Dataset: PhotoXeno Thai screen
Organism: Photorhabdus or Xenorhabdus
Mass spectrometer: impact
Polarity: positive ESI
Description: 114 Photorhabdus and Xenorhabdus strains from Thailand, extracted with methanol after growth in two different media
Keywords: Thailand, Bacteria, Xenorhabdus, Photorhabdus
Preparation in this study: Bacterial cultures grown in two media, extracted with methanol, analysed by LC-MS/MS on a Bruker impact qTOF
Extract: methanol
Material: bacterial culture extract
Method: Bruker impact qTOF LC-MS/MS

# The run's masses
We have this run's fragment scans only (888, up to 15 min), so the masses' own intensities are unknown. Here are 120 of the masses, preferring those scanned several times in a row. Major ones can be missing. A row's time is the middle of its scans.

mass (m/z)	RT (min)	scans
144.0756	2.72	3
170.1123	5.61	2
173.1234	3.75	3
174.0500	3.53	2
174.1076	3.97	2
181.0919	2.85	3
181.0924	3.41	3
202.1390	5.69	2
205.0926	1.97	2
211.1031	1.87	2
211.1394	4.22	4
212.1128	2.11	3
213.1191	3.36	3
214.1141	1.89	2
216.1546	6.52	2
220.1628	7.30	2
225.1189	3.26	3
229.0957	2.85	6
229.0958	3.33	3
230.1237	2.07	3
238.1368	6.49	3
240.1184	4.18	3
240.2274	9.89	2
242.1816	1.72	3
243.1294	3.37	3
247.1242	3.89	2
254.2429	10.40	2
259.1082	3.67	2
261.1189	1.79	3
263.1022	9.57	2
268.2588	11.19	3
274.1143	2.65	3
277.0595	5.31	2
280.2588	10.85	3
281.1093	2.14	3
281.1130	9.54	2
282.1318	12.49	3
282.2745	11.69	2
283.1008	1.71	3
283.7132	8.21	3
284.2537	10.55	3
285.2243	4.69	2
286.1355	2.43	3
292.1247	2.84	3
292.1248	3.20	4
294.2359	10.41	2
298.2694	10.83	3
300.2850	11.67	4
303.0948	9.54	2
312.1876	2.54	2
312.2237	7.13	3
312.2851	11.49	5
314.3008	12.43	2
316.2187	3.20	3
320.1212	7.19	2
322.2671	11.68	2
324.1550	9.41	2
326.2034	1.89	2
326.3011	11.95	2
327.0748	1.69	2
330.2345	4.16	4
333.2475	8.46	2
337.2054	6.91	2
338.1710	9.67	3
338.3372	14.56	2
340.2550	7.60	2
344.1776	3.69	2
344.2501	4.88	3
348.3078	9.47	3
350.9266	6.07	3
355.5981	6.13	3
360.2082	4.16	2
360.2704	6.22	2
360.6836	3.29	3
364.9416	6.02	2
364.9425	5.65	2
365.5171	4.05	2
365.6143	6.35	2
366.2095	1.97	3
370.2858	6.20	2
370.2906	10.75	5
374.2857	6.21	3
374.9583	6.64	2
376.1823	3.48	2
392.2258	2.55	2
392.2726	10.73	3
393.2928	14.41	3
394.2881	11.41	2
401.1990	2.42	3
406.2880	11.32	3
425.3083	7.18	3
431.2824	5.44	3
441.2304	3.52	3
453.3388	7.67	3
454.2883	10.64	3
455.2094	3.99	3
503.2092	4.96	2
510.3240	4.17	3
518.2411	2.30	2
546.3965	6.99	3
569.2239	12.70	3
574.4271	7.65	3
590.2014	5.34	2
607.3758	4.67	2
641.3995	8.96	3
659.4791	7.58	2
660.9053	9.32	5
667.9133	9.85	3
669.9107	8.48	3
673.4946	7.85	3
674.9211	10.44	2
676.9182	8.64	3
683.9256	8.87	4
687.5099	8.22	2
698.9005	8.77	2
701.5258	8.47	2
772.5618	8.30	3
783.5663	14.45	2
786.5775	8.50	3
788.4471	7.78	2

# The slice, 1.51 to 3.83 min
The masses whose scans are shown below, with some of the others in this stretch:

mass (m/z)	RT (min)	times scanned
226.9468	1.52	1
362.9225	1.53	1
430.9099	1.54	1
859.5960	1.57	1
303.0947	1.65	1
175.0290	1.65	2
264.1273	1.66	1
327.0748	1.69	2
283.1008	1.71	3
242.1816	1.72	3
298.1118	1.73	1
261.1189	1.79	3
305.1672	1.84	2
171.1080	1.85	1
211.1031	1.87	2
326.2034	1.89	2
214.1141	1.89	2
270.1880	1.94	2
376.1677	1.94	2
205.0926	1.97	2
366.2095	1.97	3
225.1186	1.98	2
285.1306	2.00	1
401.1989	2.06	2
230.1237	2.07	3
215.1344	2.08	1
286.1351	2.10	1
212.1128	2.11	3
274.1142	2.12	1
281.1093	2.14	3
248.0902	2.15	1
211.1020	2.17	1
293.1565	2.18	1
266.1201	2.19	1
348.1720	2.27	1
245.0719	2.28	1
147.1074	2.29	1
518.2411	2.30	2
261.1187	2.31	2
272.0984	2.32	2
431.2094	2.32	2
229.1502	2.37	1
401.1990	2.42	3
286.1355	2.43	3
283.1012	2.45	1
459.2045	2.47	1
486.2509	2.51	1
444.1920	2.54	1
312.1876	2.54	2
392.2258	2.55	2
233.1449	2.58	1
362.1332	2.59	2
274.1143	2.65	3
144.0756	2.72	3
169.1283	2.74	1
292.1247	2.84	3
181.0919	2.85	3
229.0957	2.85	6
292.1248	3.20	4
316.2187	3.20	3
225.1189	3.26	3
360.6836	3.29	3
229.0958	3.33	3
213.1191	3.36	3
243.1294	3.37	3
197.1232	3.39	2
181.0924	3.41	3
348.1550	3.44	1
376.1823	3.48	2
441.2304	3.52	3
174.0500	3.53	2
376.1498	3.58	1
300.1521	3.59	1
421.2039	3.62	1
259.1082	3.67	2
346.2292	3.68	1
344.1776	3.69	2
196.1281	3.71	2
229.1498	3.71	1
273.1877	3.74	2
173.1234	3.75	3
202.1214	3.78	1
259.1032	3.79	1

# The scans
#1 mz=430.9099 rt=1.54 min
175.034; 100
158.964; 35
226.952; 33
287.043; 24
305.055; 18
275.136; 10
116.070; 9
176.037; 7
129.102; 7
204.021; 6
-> Reads as salt cluster ion. A better scan would help confirm this. Confidence 0.68.

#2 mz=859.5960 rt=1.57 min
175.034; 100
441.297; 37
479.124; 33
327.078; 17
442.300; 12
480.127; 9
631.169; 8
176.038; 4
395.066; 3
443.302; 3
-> Composition C52H84NaO8+; not identified further. A better scan would help confirm this. Confidence 0.91.
Candidates for C26H42O4 [2M+Na]+, with the chance of each: Diisononyl phthalate, CC(C)CCCCCCOC(=O)c1ccccc1C(=O)OCCCCCCC(C)C 0.29 | Dinonyl phthalate, CCCCCCCCCOC(=O)c1ccccc1C(=O)OCCCCCCCCC 0.05 | bis(2-ethylheptyl) benzene-1,2-dicarboxylate, CCCCCC(CC)COC(=O)c1ccccc1C(=O)OCC(CC)CCCCC 0.04 | bis(2,6-dimethylheptyl) benzene-1,2-dicarboxylate, CC(C)CCCC(C)COC(=O)c1ccccc1C(=O)OCC(C)CCCC(C)C 0.04 | Di(2,6-dimethyl-4-heptyl) phthalate, CC(C)CC(CC(C)C)OC(=O)c1ccccc1C(=O)OC(CC(C)C)CC(C)C 0.03 | none of these 0.55
Peaks: m/z 175.034 C8H8NaO3+

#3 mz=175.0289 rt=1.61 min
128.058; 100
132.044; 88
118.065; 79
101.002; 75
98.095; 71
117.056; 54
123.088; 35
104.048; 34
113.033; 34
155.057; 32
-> No confident formula. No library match.

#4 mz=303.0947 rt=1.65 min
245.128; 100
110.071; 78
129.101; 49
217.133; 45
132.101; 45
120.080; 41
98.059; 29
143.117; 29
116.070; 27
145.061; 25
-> Fragments with one fitting formula: 116.070 C5H10NO2+. No confident formula. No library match.

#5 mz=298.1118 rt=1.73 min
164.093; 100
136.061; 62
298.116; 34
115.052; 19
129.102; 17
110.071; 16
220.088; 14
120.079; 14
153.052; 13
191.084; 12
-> Ion formula probably C11H16N5O5+. A better scan would help confirm this. Confidence 0.77.
Peaks: m/z 110.071 C5H8N3+ | m/z 120.079 C8H10N+ | m/z 136.061 C5H6N5+ | m/z 298.116 precursor

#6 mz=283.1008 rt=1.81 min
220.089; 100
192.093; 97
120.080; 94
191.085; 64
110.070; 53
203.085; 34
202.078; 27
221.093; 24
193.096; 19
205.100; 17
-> Composition C14H16N2NaO3+; not identified further. Another ion of the same compound would help confirm this. Some main peaks are unassigned, so the spectrum may be mixed.

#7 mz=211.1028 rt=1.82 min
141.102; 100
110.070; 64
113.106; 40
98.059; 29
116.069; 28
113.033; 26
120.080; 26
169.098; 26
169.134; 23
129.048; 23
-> Fragments with one fitting formula: 116.069 C5H10NO2+, 113.106 C6H13N2+. No confident formula. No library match.

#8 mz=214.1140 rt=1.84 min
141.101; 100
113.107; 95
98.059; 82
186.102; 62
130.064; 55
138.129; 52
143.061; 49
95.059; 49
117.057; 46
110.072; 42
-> Fragments with one fitting formula: 138.129 C9H16N+, 113.107 C6H13N2+. No confident formula. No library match.

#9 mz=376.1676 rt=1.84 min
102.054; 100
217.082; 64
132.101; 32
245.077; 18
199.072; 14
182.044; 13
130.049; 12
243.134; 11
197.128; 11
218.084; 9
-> Likely formula C15H25N3O8 ([M+H]+, ion C15H26N3O8+). Confidence 0.95. Likely class: Polypeptides.
Candidates for C15H25N3O8 [M+H]+, with the chance of each: Asp-Glu-Ile, CCC(C)C(NC(=O)C(CCC(=O)O)NC(=O)C(N)CC(=O)O)C(=O)O 0.07 | Asp-Glu-Leu, CC(C)CC(NC(=O)C(CCC(=O)O)NC(=O)C(N)CC(=O)O)C(=O)O 0.06 | none of these 0.87
Peaks: m/z 102.054 C4H8NO2+ | m/z 130.049 C5H8NO3+ | m/z 132.101 C6H14NO2+ | m/z 182.044 C8H8NO4+ | m/z 197.128 C10H17N2O2+ | m/z 217.082 C8H13N2O5+ | m/z 243.134 C11H19N2O4+

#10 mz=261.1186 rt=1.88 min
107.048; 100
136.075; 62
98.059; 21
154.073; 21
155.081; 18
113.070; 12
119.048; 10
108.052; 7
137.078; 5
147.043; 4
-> [M+H]+ of C14H16N2O3; probably cyclo(tyrosyl-prolyl), O=C1NC(Cc2ccc(O)cc2)C(=O)N2CCCC12 or a near isomer. Confidence 0.87. Likely class: Carboxylic acids and derivatives.
Peaks: m/z 98.059 C5H8NO+ | m/z 107.048 C7H7O+ | m/z 113.070 C5H9N2O+ | m/z 119.048 C8H7O+ | m/z 136.075 C8H10NO+ | m/z 147.043 C9H7O2+ | m/z 155.081 C7H11N2O2+

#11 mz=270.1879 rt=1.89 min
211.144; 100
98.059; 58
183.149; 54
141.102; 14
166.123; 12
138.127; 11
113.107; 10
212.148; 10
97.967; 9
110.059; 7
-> Likely formula C12H23N5O2 ([M+H]+, ion C12H24N5O2+). Confidence 0.95. Likely class: Carboxylic acids and derivatives.
Candidates for C12H23N5O2 [M+H]+, with the chance of each: cyclo(L-Leu-Arg), CC(C)CC1NC(=O)C(CCCNC(=N)N)NC1=O 0.44 | CCC(C)C1NC(=O)C(CCCNC(=N)N)NC1=O (in silico) 0.07 | none of these 0.49
Peaks: m/z 98.059 C5H8NO+ | m/z 110.059 C6H8NO+ | m/z 113.107 C6H13N2+ | m/z 138.127 C9H16N+ | m/z 141.102 C7H13N2O+ | m/z 166.123 C10H16NO+ | m/z 183.149 C10H19N2O+ (C2H5N3O lost) | m/z 211.144 C11H19N2O2+ (CH5N3 lost)

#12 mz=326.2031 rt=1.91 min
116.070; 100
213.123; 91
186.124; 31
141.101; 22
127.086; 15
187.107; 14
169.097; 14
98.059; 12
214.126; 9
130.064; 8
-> [M+H]+ of C16H27N3O4; a weak lead is Ile-Pro-Pro, CCC(C)C(N)C(=O)N1CCCC1C(=O)N1CCCC1C(=O)O or something close to it. Confidence 0.52. Likely class: Polypeptides.
Candidates for C16H27N3O4 [M+H]+, with the chance of each: Ile-Pro-Pro, CCC(C)C(N)C(=O)N1CCCC1C(=O)N1CCCC1C(=O)O 0.38 | Leu-Pro-Pro, CC(C)CC(N)C(=O)N1CCCC1C(=O)N1CCCC1C(=O)O 0.30 | none of these 0.32
Peaks: m/z 98.059 C5H8NO+ | m/z 116.070 C5H10NO2+ | m/z 127.086 C6H11N2O+ | m/z 130.064 C9H8N+ | m/z 141.101 C7H13N2O+ | m/z 169.097 C8H13N2O2+ | m/z 186.124 C8H16N3O2+ | m/z 187.107 C8H15N2O3+ | m/z 213.123 C10H17N2O3+

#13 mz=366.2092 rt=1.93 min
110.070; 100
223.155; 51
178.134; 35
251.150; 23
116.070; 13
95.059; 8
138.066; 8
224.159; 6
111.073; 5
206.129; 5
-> Likely formula C17H27N5O4 ([M+H]+, ion C17H28N5O4+). Confidence 1.00. Likely class: Carboxylic acids and derivatives.
Candidates for C17H27N5O4 [M+H]+, with the chance of each: CC(C)CC(NC(=O)C(N)Cc1cnc[nH]1)C(=O)N1CCCC1C(=O)O 0.44 | CCC(C)C(NC(=O)C(N)Cc1cnc[nH]1)C(=O)N1CCCC1C(=O)O 0.16 | none of these 0.40
Peaks: m/z 95.059 C5H7N2+ | m/z 110.070 C5H8N3+ | m/z 116.070 C5H10NO2+ | m/z 138.066 C6H8N3O+ | m/z 178.134 C10H16N3+ | m/z 206.129 C11H16N3O+ | m/z 223.155 C11H19N4O+ | m/z 251.150 C12H19N4O2+

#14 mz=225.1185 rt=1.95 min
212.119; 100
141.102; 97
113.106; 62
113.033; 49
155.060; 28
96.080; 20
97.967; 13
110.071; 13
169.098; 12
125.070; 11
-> Fragments with one fitting formula: 113.106 C6H13N2+. No confident formula. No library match.

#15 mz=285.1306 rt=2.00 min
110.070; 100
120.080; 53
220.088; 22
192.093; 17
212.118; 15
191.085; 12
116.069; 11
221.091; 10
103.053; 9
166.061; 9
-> Probably not a sample metabolite as such: calcium adduct ion, CaC12H25N2OS+. Confidence 0.54.

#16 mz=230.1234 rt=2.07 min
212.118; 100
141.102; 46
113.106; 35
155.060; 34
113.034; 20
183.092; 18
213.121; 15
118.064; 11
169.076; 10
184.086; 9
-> Fragments with one fitting formula: 113.106 C6H13N2+. No confident formula. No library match.

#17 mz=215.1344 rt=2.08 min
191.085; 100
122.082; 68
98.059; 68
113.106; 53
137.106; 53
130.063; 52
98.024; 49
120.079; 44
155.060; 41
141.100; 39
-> No confident formula. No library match.

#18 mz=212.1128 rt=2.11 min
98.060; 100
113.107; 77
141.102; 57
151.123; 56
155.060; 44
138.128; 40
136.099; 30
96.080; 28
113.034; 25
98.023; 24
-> Fragments with one fitting formula: 138.128 C9H16N+, 113.107 C6H13N2+. No confident formula. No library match.

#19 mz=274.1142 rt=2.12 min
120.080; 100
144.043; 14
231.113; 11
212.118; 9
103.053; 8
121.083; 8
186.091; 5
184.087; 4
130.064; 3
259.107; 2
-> Tentative formulas, best first: C14H16N3O3+ 0.08. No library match.

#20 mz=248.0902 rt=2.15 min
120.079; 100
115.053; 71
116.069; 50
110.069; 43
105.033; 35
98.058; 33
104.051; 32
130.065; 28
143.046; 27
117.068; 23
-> Ion formula probably C13H14NO4+. Confidence 0.59.
Candidates for C13H13NO4 [M+H]+, with the chance of each: CC(=O)ON1C(=O)COC2Cc3ccccc3C21 0.14 | none of these 0.86
Peaks: m/z 98.058 C5H8NO+ | m/z 105.033 C7H5O+ | m/z 115.053 C9H7+ | m/z 116.069 C5H10NO2+ | m/z 117.068 C9H9+ | m/z 120.079 C8H10N+ | m/z 130.065 C9H8N+

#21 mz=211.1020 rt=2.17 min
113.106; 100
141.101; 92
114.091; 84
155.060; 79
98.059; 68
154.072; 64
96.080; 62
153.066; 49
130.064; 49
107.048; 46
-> Fragments with one fitting formula: 113.106 C6H13N2+. No confident formula. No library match.

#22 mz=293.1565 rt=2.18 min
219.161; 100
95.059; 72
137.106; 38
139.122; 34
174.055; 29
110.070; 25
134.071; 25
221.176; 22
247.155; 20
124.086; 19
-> No confident formula. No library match.

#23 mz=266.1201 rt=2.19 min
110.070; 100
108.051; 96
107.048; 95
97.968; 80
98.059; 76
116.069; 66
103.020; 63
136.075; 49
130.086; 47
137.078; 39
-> Losses from the precursor: C5H7NO3 to 137.078. Fragments with one fitting formula: 116.069 C5H10NO2+. No confident formula. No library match.

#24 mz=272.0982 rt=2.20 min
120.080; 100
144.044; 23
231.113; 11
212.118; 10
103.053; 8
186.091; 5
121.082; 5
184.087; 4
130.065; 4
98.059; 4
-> No confident formula. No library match.

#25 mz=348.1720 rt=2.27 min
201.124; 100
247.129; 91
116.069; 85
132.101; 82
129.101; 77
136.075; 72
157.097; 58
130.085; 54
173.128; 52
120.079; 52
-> Fragments with one fitting formula: 116.069 C5H10NO2+. Tentative formulas, best first: C18H26N3O2S+ 0.23. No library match.

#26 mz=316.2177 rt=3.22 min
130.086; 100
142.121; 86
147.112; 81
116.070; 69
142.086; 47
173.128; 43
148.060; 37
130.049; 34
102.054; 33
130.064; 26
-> Ion formula probably C15H30N3O4+. Confidence 0.53.
Peaks: m/z 102.054 C4H8NO2+ | m/z 116.070 C5H10NO2+ | m/z 130.049 C5H8NO3+ | m/z 130.064 C9H8N+ | m/z 130.086 C6H12NO2+ | m/z 142.086 C7H12NO2+ | m/z 142.121 C8H16NO+ | m/z 147.112 C6H15N2O2+ | m/z 148.060 C5H10NO4+ | m/z 173.128 C8H17N2O2+

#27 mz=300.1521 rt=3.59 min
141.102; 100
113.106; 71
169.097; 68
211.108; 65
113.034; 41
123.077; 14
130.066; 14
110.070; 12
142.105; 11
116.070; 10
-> Ion formula probably C13H22N3O5+. A better scan would help confirm this. Confidence 0.58.
Peaks: m/z 110.070 C5H8N3+ | m/z 113.034 C4H5N2O2+ | m/z 113.106 C6H13N2+ | m/z 116.070 C5H10NO2+ | m/z 123.077 C3H11N2O3+ | m/z 130.066 C9H8N+ | m/z 141.102 C7H13N2O+ | m/z 169.097 C8H13N2O2+ | m/z 211.108 C10H15N2O3+ (C3H7NO2 lost)

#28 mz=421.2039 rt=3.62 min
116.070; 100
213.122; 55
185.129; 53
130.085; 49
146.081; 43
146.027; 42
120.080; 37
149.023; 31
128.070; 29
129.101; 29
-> Fragments with one fitting formula: 116.070 C5H10NO2+. No confident formula. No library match.

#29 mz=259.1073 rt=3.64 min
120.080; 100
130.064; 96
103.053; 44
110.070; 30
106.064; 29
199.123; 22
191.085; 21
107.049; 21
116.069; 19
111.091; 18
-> Ion formula probably C14H15N2O3+. A better scan would help confirm this. Confidence 0.62.
Peaks: m/z 103.053 C8H7+ | m/z 106.064 C7H8N+ | m/z 107.049 C7H7O+ | m/z 111.091 C6H11N2+ | m/z 116.069 C5H10NO2+ | m/z 120.080 C8H10N+ | m/z 130.064 C9H8N+

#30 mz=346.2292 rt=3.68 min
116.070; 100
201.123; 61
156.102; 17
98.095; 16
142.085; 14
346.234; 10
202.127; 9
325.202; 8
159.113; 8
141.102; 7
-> Fragments with one fitting formula: 116.070 C5H10NO2+, 98.095 C6H12N+. No confident formula. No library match.

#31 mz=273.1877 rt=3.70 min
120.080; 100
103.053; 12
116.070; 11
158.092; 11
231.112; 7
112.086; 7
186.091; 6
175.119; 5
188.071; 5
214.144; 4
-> Tentative formulas, best first: C12H25N4O3+ 0.36. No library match.

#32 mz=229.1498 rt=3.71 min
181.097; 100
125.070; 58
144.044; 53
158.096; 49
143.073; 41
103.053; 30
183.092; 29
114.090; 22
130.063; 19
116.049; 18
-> No confident formula. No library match.

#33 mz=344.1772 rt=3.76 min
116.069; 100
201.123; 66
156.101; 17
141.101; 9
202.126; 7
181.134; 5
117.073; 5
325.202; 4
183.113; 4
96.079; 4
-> Likely formula C15H25N3O6 ([M+H]+, ion C15H26N3O6+). Confidence 0.85. Likely class: Carboxylic acids and derivatives.
Candidates for C15H25N3O6 [M+H]+, with the chance of each: Asp-Ile-Pro, CCC(C)C(NC(=O)C(N)CC(=O)O)C(=O)N1CCCC1C(=O)O 0.28 | Asp-Leu-Pro, CC(C)CC(NC(=O)C(N)CC(=O)O)C(=O)N1CCCC1C(=O)O 0.05 | none of these 0.67
Peaks: m/z 96.079 C6H10N+ | m/z 116.069 C5H10NO2+ | m/z 141.101 C7H13N2O+ | m/z 156.101 C8H14NO2+ | m/z 181.134 C10H17N2O+ | m/z 183.113 C9H15N2O2+ | m/z 201.123 C9H17N2O3+

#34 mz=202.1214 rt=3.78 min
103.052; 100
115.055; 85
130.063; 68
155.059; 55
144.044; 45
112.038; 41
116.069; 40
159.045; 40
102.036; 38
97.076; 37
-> Ion formula probably C13H16NO+. Some main peaks are unassigned, so the spectrum may be mixed.

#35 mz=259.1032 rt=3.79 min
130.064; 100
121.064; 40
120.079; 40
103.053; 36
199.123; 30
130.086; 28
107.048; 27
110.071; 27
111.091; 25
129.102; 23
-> Ion formula probably C14H15N2O3+. A better scan would help confirm this. Confidence 0.79.
Peaks: m/z 103.053 C8H7+ | m/z 107.048 C7H7O+ | m/z 111.091 C6H11N2+ | m/z 120.079 C8H10N+ | m/z 121.064 C8H9O+ | m/z 130.064 C9H8N+

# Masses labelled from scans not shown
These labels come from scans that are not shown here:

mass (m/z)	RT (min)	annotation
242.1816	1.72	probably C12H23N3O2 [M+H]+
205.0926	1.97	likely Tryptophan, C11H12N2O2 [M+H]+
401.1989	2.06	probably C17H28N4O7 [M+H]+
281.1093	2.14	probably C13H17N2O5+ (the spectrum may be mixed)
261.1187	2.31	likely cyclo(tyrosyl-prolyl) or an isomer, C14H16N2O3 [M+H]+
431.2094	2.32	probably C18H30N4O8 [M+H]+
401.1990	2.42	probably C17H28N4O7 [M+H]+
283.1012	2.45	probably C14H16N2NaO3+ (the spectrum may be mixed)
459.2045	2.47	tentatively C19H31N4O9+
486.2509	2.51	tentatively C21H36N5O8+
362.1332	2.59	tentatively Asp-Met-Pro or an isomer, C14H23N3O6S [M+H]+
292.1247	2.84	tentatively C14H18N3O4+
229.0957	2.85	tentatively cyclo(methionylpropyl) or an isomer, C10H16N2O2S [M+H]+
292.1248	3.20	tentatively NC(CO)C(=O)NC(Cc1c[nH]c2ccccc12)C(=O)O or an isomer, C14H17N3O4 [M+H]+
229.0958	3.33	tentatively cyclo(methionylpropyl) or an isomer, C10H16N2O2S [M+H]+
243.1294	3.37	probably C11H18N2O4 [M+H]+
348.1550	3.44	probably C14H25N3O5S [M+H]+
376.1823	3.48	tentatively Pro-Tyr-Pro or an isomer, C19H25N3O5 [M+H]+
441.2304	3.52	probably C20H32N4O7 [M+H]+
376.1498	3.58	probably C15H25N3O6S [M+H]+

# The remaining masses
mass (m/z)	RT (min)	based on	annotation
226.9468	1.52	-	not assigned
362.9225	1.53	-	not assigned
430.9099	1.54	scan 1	probably a salt cluster ion
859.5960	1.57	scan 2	probably C52H84NaO8+
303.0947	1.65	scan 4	not assigned
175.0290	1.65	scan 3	not assigned
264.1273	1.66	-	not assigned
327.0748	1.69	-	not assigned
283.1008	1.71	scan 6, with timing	probably [M+Na]+ of the molecule that gives 261.1189 (likely cyclo(tyrosyl-prolyl) or an isomer)
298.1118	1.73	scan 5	tentatively C11H16N5O5+
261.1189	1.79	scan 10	likely cyclo(tyrosyl-prolyl) or an isomer, C14H16N2O3 [M+H]+
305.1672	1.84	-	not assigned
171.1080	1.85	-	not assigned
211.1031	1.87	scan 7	not assigned
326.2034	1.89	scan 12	tentatively Ile-Pro-Pro or an isomer, C16H27N3O4 [M+H]+
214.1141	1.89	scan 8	not assigned
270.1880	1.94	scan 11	probably C12H23N5O2 [M+H]+
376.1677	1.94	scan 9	probably C15H25N3O8 [M+H]+
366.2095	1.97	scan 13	probably C17H27N5O4 [M+H]+
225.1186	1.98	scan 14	not assigned
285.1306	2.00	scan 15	probably a calcium adduct ion
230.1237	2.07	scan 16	not assigned
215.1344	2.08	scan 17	not assigned
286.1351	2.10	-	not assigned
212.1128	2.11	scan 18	not assigned
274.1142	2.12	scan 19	not assigned
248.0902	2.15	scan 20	tentatively C13H14NO4+
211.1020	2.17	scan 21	not assigned
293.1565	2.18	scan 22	not assigned
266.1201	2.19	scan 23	not assigned
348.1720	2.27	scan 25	not assigned
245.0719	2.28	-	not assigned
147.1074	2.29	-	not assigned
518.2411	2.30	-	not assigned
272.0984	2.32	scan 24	not assigned
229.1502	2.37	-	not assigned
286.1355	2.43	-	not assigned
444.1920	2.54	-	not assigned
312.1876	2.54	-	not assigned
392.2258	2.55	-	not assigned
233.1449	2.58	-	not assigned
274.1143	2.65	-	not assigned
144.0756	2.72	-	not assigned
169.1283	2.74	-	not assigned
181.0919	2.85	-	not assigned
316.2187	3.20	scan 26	tentatively C15H30N3O4+
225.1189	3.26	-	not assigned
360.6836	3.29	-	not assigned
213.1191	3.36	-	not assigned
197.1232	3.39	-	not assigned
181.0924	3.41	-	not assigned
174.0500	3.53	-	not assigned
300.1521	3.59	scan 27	tentatively C13H22N3O5+
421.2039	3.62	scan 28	not assigned
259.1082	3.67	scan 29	tentatively C14H15N2O3+
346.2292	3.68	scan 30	not assigned
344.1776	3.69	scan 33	probably C15H25N3O6 [M+H]+
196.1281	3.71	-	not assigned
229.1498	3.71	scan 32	not assigned
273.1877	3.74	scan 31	not assigned
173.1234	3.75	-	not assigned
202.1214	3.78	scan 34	tentatively C13H16NO+ (the spectrum may be mixed)
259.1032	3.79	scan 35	tentatively C14H15N2O3+

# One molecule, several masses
- At 1.79 min, 2 masses probably come from one molecule, likely cyclo(tyrosyl-prolyl) or an isomer (C14H16N2O3): 261.1189 [M+H]+ and 283.1008 [M+Na]+.